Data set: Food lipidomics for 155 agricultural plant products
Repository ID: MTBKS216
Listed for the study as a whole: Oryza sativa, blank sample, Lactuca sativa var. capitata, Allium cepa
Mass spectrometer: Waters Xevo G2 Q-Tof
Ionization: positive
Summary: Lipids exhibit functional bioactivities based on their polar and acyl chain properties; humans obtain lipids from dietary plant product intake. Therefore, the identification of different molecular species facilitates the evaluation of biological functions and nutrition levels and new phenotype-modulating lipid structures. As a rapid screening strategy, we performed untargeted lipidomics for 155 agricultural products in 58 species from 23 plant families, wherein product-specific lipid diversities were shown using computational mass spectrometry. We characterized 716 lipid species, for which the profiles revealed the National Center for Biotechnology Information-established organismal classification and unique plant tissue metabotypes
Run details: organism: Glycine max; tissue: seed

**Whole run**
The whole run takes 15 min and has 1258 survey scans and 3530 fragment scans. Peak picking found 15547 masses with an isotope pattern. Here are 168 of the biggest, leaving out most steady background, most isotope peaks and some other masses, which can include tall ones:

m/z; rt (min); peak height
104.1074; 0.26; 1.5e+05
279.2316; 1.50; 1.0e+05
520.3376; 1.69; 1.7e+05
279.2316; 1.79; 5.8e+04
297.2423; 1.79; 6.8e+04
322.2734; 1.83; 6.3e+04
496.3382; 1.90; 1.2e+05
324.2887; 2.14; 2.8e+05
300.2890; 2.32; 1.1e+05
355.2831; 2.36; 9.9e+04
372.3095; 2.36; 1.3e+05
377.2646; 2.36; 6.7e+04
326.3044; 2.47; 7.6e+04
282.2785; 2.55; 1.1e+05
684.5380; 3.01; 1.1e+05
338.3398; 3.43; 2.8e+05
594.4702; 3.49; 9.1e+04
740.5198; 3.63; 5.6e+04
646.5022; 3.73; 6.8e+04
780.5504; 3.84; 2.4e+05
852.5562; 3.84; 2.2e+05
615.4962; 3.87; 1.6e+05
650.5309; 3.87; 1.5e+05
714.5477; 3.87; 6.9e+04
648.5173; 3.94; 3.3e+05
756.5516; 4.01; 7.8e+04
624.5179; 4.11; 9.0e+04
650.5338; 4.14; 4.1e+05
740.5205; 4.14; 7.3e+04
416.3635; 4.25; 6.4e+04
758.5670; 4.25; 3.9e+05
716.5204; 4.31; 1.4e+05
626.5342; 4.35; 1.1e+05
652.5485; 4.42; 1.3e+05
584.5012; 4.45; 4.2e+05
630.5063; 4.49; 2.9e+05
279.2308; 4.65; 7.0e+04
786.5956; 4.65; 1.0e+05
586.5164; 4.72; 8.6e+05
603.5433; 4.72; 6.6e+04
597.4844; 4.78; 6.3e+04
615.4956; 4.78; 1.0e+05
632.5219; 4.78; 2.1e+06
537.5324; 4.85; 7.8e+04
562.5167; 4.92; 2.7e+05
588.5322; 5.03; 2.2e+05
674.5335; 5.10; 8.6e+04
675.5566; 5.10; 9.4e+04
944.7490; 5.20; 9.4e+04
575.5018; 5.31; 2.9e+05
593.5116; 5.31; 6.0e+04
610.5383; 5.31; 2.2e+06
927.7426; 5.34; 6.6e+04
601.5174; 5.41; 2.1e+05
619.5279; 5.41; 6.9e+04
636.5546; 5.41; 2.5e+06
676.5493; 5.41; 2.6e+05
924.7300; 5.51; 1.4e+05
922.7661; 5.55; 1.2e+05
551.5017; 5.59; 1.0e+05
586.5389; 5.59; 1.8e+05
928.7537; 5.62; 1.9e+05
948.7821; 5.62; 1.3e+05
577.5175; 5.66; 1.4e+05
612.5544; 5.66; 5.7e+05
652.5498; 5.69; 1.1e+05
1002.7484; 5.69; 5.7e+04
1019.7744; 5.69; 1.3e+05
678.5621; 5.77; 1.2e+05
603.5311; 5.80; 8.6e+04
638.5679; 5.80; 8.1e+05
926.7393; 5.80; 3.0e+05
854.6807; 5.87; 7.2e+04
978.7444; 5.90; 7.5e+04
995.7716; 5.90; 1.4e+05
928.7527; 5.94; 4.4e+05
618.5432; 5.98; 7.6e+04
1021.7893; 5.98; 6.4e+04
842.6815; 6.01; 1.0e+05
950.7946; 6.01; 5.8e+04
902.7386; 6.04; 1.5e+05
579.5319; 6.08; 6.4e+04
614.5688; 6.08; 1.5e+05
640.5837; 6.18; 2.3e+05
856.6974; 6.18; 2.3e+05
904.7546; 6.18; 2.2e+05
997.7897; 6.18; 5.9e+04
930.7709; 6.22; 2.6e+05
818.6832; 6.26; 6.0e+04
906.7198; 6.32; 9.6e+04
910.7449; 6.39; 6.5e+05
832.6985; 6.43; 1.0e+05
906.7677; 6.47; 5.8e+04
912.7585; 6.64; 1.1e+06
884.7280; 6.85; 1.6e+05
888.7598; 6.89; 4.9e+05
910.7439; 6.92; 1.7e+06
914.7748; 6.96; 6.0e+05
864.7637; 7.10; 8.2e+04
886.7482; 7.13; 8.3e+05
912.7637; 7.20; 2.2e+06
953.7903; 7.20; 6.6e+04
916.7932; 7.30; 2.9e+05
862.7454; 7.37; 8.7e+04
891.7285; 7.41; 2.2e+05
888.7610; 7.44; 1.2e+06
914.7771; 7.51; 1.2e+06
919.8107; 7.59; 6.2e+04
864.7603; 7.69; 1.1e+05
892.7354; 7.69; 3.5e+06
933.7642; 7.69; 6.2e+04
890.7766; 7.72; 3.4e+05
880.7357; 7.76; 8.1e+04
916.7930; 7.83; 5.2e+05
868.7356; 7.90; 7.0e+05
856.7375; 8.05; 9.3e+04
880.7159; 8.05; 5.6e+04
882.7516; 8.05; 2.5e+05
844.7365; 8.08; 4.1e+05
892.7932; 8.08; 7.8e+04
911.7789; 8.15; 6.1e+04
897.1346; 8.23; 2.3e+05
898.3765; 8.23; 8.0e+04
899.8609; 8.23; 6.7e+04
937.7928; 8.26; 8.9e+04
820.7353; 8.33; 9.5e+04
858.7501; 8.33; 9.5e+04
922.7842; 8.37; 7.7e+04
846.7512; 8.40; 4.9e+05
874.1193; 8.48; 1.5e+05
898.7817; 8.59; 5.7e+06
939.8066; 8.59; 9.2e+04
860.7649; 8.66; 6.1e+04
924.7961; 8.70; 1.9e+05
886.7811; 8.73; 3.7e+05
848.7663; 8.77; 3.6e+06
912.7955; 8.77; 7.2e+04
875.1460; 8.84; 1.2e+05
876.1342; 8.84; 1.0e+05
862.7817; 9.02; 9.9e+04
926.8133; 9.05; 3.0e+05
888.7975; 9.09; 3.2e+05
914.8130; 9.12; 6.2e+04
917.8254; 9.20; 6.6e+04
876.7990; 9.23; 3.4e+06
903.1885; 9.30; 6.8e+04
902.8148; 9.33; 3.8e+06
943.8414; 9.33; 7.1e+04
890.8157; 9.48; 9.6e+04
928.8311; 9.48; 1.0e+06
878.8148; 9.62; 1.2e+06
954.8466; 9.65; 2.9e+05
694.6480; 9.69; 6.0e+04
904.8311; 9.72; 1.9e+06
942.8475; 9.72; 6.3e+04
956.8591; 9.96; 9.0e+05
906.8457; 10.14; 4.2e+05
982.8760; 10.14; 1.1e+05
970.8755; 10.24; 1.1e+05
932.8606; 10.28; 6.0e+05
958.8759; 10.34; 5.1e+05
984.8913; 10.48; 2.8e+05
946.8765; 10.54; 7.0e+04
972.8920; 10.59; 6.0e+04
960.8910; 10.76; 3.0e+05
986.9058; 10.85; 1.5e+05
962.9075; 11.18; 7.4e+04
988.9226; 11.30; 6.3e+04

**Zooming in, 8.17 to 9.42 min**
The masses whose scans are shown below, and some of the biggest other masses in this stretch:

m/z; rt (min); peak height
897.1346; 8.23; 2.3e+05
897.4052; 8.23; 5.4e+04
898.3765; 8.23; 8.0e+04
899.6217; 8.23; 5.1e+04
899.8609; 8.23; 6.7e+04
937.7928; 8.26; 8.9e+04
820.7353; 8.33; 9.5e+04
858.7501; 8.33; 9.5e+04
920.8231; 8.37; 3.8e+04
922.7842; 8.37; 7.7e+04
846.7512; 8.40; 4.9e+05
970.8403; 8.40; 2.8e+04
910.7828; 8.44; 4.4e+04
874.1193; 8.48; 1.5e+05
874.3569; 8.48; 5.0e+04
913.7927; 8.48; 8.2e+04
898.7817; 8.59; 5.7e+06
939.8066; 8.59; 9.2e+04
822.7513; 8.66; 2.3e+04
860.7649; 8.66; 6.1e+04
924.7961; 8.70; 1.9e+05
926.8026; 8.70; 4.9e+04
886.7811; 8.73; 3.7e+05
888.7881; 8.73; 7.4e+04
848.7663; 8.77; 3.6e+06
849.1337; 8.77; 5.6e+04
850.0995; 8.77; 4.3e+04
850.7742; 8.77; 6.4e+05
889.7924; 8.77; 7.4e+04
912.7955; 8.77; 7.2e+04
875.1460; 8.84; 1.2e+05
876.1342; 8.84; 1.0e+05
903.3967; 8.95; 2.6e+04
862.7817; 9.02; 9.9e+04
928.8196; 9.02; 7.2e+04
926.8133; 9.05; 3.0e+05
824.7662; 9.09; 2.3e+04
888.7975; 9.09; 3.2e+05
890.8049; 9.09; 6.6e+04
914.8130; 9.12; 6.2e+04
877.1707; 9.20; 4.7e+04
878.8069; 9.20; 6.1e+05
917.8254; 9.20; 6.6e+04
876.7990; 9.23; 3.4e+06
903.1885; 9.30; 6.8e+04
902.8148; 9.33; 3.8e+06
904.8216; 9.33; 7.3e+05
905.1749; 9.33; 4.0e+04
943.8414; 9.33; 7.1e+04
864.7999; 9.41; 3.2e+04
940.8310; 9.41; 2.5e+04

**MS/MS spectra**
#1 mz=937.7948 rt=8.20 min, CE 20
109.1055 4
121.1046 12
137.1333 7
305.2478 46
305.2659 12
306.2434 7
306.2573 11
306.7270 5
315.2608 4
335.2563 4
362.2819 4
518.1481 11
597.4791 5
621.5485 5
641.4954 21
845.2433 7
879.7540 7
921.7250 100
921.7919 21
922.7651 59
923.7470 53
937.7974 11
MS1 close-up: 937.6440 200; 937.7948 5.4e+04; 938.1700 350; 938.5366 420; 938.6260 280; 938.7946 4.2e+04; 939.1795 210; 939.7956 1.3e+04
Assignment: Composition C59H105N2O6+; not identified further. This ion alone may not settle the call. Some main peaks are unassigned, so the spectrum may be mixed.

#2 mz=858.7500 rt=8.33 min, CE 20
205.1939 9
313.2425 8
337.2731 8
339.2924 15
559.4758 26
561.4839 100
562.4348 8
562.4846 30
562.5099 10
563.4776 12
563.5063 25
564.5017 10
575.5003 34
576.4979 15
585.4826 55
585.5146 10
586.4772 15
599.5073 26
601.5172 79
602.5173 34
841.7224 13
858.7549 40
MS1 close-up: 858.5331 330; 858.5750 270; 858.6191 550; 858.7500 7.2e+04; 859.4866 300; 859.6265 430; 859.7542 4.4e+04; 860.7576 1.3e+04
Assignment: Composition C54H100NO6+; not identified further.

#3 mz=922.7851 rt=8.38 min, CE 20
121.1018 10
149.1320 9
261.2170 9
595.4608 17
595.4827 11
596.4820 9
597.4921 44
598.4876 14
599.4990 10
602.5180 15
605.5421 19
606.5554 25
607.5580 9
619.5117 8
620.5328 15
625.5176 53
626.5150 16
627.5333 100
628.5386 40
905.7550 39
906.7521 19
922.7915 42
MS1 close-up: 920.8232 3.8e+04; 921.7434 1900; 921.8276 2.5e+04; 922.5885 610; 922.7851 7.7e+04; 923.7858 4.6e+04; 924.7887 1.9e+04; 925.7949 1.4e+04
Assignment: Level 3: TG 56:7 | C59H100O6 | [M+NH4]+. Sum composition; the individual chains are not resolved.
Annotated peaks: 149.1320: C11H17+; 595.4608: C38H61NO4+•; 595.4827: C35H65NO6+•; 602.5180: C38H68NO4+; 619.5117: C42H67O3+; 625.5176: C41H69O4+; 626.5150: C40H68NO4+; 627.5333: C41H71O4+; 905.7550: C59H101O6+ (NH3 lost); 906.7521: C58H100NO6+ (CH4 lost); 922.7915: C59H104NO6+ (precursor)

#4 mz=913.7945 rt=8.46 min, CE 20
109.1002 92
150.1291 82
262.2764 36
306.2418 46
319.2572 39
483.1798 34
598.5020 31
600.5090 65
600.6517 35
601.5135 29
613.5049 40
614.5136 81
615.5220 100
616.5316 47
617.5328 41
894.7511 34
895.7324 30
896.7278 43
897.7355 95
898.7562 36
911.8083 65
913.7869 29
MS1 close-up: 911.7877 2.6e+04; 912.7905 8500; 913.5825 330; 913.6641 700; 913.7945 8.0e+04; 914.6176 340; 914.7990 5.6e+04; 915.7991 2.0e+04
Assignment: Tentative composition C57H105N2O6+. This ion alone may not settle the call. (p = 0.84).
Annotated peaks: 109.1002: C8H13+; 306.2418: C19H32NO2+; 319.2572: C16H35N2O4+; 598.5020: C35H68NO6+; 613.5049: C39H67NO4+•; 614.5136: C39H68NO4+; 615.5220: C39H69NO4+•; 616.5316: C39H70NO4+; 913.7869: C57H105N2O6+ (precursor)

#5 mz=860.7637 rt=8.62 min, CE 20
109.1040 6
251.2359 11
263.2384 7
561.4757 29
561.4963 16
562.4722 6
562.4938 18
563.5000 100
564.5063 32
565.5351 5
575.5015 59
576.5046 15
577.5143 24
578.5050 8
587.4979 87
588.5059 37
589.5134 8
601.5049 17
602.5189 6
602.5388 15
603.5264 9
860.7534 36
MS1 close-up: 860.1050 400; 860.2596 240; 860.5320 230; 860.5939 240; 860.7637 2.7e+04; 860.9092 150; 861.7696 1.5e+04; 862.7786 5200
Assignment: Composition C54H102NO6+; not identified further. (p = 0.97). Class: Glycerolipids. This scan alone may not settle the call.
Annotated peaks: 251.2359: C17H31O+; 263.2384: C18H31O+; 561.4757: C35H63NO4+•; 562.4938: C36H66O4+•; 563.5000: C36H67O4+; 575.5015: C37H67O4+; 601.5049: C38H67NO4+•; 602.5388: C35H72NO6+

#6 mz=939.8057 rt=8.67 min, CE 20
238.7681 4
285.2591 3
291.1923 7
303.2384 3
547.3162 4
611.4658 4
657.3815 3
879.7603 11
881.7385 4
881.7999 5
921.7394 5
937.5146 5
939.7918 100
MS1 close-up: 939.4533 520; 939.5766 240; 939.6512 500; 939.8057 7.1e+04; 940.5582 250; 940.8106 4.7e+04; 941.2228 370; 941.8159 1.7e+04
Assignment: Composition C59H107N2O6+; not identified further. This ion alone may not settle the call. (p = 0.97).
Annotated peaks: 285.2591: C21H33+; 291.1923: C13H27N2O5+; 611.4658: C39H63O5+; 879.7603: C56H99N2O5+ (C3H8O lost); 881.7385: C55H97N2O6+ (C4H10 lost); 881.7999: C58H105O5+ (CH2N2O lost)

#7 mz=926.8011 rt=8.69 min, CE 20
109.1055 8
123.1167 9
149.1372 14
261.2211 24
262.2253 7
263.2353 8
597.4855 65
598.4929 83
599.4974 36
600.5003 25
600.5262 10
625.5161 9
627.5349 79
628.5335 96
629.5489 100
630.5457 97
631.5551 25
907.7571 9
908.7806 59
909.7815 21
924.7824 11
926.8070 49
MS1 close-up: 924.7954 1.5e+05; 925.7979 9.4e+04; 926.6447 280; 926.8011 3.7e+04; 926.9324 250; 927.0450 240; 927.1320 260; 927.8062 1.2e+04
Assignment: Composition C59H106NO6+; not identified further. (p = 0.95) Class: Glycerolipids. The selected precursor is its M+2 isotope peak.

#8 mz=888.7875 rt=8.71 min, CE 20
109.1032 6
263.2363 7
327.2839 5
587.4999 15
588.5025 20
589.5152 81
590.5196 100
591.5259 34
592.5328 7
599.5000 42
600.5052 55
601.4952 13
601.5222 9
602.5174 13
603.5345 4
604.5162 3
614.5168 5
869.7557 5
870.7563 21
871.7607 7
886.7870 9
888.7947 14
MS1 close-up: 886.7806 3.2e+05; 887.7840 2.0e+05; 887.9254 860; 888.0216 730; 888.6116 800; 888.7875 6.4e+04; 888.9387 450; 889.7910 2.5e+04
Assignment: Tentative composition C56H104NO6+. The selected precursor is its M+2 isotope peak.

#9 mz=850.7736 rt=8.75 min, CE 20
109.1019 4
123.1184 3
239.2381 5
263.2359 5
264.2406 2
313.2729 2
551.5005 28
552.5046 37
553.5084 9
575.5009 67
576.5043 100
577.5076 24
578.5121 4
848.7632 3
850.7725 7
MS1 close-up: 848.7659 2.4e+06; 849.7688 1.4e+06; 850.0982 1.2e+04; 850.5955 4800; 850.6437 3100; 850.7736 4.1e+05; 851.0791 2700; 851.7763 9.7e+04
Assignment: Composition C53H102NO6+; not identified further. The selected precursor is its M+2 isotope peak.

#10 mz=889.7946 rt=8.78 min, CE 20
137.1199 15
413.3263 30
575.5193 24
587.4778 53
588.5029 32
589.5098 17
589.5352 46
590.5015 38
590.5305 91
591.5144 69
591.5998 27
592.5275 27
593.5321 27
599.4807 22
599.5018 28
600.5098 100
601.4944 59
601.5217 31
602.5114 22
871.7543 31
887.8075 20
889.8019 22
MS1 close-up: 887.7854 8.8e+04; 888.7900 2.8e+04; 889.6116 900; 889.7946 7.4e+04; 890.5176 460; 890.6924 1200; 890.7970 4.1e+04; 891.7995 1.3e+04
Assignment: Composition C55H105N2O6+; not identified further. This ion alone may not settle the call.

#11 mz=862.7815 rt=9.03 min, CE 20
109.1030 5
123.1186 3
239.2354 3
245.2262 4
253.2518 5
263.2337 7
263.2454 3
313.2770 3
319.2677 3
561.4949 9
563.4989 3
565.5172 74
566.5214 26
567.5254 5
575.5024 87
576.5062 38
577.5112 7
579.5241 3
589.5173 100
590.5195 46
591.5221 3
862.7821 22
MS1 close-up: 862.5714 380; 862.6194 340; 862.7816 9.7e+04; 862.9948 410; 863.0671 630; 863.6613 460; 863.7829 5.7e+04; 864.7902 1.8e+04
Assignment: [M+NH4]+ of TG 51:2, C54H100O6 (rule-based lipid annotation). Sum composition; the individual chains are not resolved.
Annotated peaks: 253.2518: C17H33O+; 565.5172: C36H69O4+; 575.5024: C37H67O4+; 589.5173: C38H69O4+; 862.7821: C54H104NO6+ (precursor)

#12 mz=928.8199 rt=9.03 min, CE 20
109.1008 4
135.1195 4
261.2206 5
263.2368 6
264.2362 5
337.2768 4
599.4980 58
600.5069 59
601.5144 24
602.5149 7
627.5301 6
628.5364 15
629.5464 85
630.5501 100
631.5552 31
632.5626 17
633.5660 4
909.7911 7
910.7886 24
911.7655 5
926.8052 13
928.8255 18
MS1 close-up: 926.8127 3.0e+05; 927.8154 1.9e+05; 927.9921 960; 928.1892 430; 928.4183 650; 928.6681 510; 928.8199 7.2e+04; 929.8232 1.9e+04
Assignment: Composition C59H108NO6+; not identified further. The selected precursor is its M+2 isotope peak.

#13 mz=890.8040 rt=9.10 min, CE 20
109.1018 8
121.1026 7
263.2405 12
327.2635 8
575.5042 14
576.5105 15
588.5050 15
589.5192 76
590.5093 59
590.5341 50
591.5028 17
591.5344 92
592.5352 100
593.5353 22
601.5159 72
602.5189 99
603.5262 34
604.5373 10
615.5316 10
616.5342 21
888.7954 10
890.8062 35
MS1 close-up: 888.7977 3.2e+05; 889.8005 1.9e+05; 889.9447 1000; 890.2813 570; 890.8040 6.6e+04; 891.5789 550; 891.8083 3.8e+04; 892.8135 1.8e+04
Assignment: Composition C56H106NO6+; not identified further. The selected precursor is its M+2 isotope peak.

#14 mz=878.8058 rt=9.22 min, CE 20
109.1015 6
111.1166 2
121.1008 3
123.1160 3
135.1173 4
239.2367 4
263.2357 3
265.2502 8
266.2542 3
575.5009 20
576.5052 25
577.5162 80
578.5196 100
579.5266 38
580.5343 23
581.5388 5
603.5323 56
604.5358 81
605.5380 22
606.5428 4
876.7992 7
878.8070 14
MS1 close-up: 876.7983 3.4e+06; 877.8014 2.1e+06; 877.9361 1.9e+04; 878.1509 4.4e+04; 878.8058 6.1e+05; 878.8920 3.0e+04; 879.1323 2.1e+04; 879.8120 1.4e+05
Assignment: Composition C55H106NO6+; not identified further. The selected precursor is its M+2 isotope peak.

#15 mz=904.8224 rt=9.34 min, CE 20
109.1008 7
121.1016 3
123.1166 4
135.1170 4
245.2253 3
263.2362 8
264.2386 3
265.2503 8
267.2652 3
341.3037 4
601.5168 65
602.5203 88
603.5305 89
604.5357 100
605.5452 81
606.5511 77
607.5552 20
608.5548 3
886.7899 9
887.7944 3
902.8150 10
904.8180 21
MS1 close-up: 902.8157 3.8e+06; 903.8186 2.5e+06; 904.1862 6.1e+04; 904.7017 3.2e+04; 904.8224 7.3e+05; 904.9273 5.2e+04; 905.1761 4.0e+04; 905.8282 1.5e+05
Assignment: Composition C57H108NO6+; not identified further. The selected precursor is its M+2 isotope peak.

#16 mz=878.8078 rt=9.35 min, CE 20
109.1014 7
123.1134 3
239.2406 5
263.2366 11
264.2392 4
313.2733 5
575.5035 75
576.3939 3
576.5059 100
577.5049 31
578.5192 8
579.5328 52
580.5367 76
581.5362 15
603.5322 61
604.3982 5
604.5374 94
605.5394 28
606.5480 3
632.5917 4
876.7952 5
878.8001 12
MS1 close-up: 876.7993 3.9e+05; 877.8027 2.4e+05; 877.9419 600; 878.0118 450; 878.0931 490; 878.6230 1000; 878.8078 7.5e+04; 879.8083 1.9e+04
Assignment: Tentative composition C55H106NO6+. The selected precursor is its M+2 isotope peak.

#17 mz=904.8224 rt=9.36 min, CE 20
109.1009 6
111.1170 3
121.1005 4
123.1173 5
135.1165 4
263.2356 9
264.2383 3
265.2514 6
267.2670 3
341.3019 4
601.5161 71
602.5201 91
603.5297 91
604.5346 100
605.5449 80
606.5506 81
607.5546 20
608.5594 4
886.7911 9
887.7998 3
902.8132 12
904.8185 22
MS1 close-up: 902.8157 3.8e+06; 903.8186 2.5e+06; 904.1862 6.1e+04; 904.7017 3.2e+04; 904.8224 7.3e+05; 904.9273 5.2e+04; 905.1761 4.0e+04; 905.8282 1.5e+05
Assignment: Composition C57H108NO6+; not identified further. The selected precursor is its M+2 isotope peak.

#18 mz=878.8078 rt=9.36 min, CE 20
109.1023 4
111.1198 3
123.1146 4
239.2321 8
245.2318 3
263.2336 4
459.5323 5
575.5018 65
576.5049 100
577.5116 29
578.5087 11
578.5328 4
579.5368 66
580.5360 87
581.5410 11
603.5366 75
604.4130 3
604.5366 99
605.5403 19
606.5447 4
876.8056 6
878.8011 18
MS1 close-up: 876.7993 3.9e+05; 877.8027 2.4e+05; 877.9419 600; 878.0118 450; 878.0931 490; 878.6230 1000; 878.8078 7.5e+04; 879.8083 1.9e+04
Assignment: Tentative composition C55H106NO6+. The selected precursor is its M+2 isotope peak.

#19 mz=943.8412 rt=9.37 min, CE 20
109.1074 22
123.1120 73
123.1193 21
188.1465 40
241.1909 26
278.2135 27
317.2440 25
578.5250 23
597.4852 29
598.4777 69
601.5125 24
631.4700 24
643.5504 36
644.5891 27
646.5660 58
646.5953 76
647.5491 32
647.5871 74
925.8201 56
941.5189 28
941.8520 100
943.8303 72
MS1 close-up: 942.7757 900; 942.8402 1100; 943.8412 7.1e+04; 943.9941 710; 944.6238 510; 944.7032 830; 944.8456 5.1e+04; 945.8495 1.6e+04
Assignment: Composition C59H111N2O6+; not identified further. This ion alone may not settle the call.

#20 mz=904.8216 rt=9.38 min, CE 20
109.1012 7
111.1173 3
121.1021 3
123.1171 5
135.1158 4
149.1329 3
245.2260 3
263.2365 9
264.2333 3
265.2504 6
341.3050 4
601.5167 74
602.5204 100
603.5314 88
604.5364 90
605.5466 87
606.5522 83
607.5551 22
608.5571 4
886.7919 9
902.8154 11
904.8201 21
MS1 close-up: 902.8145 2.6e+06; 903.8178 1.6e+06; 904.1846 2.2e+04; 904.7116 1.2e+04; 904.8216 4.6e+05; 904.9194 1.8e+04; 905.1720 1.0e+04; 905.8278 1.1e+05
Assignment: Composition C57H108NO6+; not identified further. The selected precursor is its M+2 isotope peak.

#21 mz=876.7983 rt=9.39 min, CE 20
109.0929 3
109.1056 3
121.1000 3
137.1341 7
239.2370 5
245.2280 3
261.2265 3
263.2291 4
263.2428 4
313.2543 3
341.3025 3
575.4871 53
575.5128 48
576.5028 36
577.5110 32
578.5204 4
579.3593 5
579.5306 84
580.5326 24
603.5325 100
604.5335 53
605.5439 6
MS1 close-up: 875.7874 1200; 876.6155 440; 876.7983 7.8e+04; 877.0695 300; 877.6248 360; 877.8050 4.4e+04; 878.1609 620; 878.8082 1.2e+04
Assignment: Composition C55H106NO6+; not identified further. This scan alone may not settle the call.

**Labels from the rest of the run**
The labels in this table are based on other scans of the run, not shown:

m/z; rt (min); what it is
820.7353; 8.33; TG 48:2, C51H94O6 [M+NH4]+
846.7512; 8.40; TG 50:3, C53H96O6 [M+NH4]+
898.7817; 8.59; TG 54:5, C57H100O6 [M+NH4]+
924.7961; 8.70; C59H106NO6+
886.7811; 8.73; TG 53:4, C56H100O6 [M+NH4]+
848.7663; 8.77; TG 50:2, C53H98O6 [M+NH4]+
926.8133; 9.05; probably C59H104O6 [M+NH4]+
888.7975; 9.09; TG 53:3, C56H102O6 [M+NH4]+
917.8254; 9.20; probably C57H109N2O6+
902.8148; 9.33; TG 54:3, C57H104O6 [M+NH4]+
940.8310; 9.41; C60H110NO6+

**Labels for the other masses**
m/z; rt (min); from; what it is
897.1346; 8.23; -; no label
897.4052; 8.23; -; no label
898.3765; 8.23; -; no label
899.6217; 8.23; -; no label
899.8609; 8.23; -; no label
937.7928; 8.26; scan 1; probably C59H105N2O6+ (the spectrum may be mixed)
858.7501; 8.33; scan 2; probably C54H100NO6+
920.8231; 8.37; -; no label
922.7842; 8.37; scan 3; TG 56:7, C59H100O6 [M+NH4]+
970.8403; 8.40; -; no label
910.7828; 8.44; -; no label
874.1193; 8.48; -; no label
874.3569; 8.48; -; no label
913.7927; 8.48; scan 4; tentatively C57H105N2O6+
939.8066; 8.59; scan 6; probably C59H107N2O6+
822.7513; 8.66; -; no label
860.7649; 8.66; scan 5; probably C54H102NO6+
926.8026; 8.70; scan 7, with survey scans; probably an isotope peak of 924.7961
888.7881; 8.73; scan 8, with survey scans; probably an isotope peak of 886.7811
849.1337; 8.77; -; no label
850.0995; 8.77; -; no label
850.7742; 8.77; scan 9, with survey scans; probably an isotope peak of 848.7663
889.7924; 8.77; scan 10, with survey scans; probably an isotope peak of 886.7811, and not the ion that its scan alone suggests
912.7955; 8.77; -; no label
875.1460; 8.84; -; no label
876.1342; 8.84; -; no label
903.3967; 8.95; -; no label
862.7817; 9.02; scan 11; TG 51:2, C54H100O6 [M+NH4]+
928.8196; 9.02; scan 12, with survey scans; probably an isotope peak of 926.8133
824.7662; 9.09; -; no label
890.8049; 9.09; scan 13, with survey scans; probably an isotope peak of 888.7975
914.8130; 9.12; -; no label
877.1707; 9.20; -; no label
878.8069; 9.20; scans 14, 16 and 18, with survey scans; probably an isotope peak of 876.7990
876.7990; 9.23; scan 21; probably C55H106NO6+
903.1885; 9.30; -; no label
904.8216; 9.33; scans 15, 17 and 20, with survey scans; probably an isotope peak of 902.8148
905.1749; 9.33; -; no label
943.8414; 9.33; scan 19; probably C59H111N2O6+
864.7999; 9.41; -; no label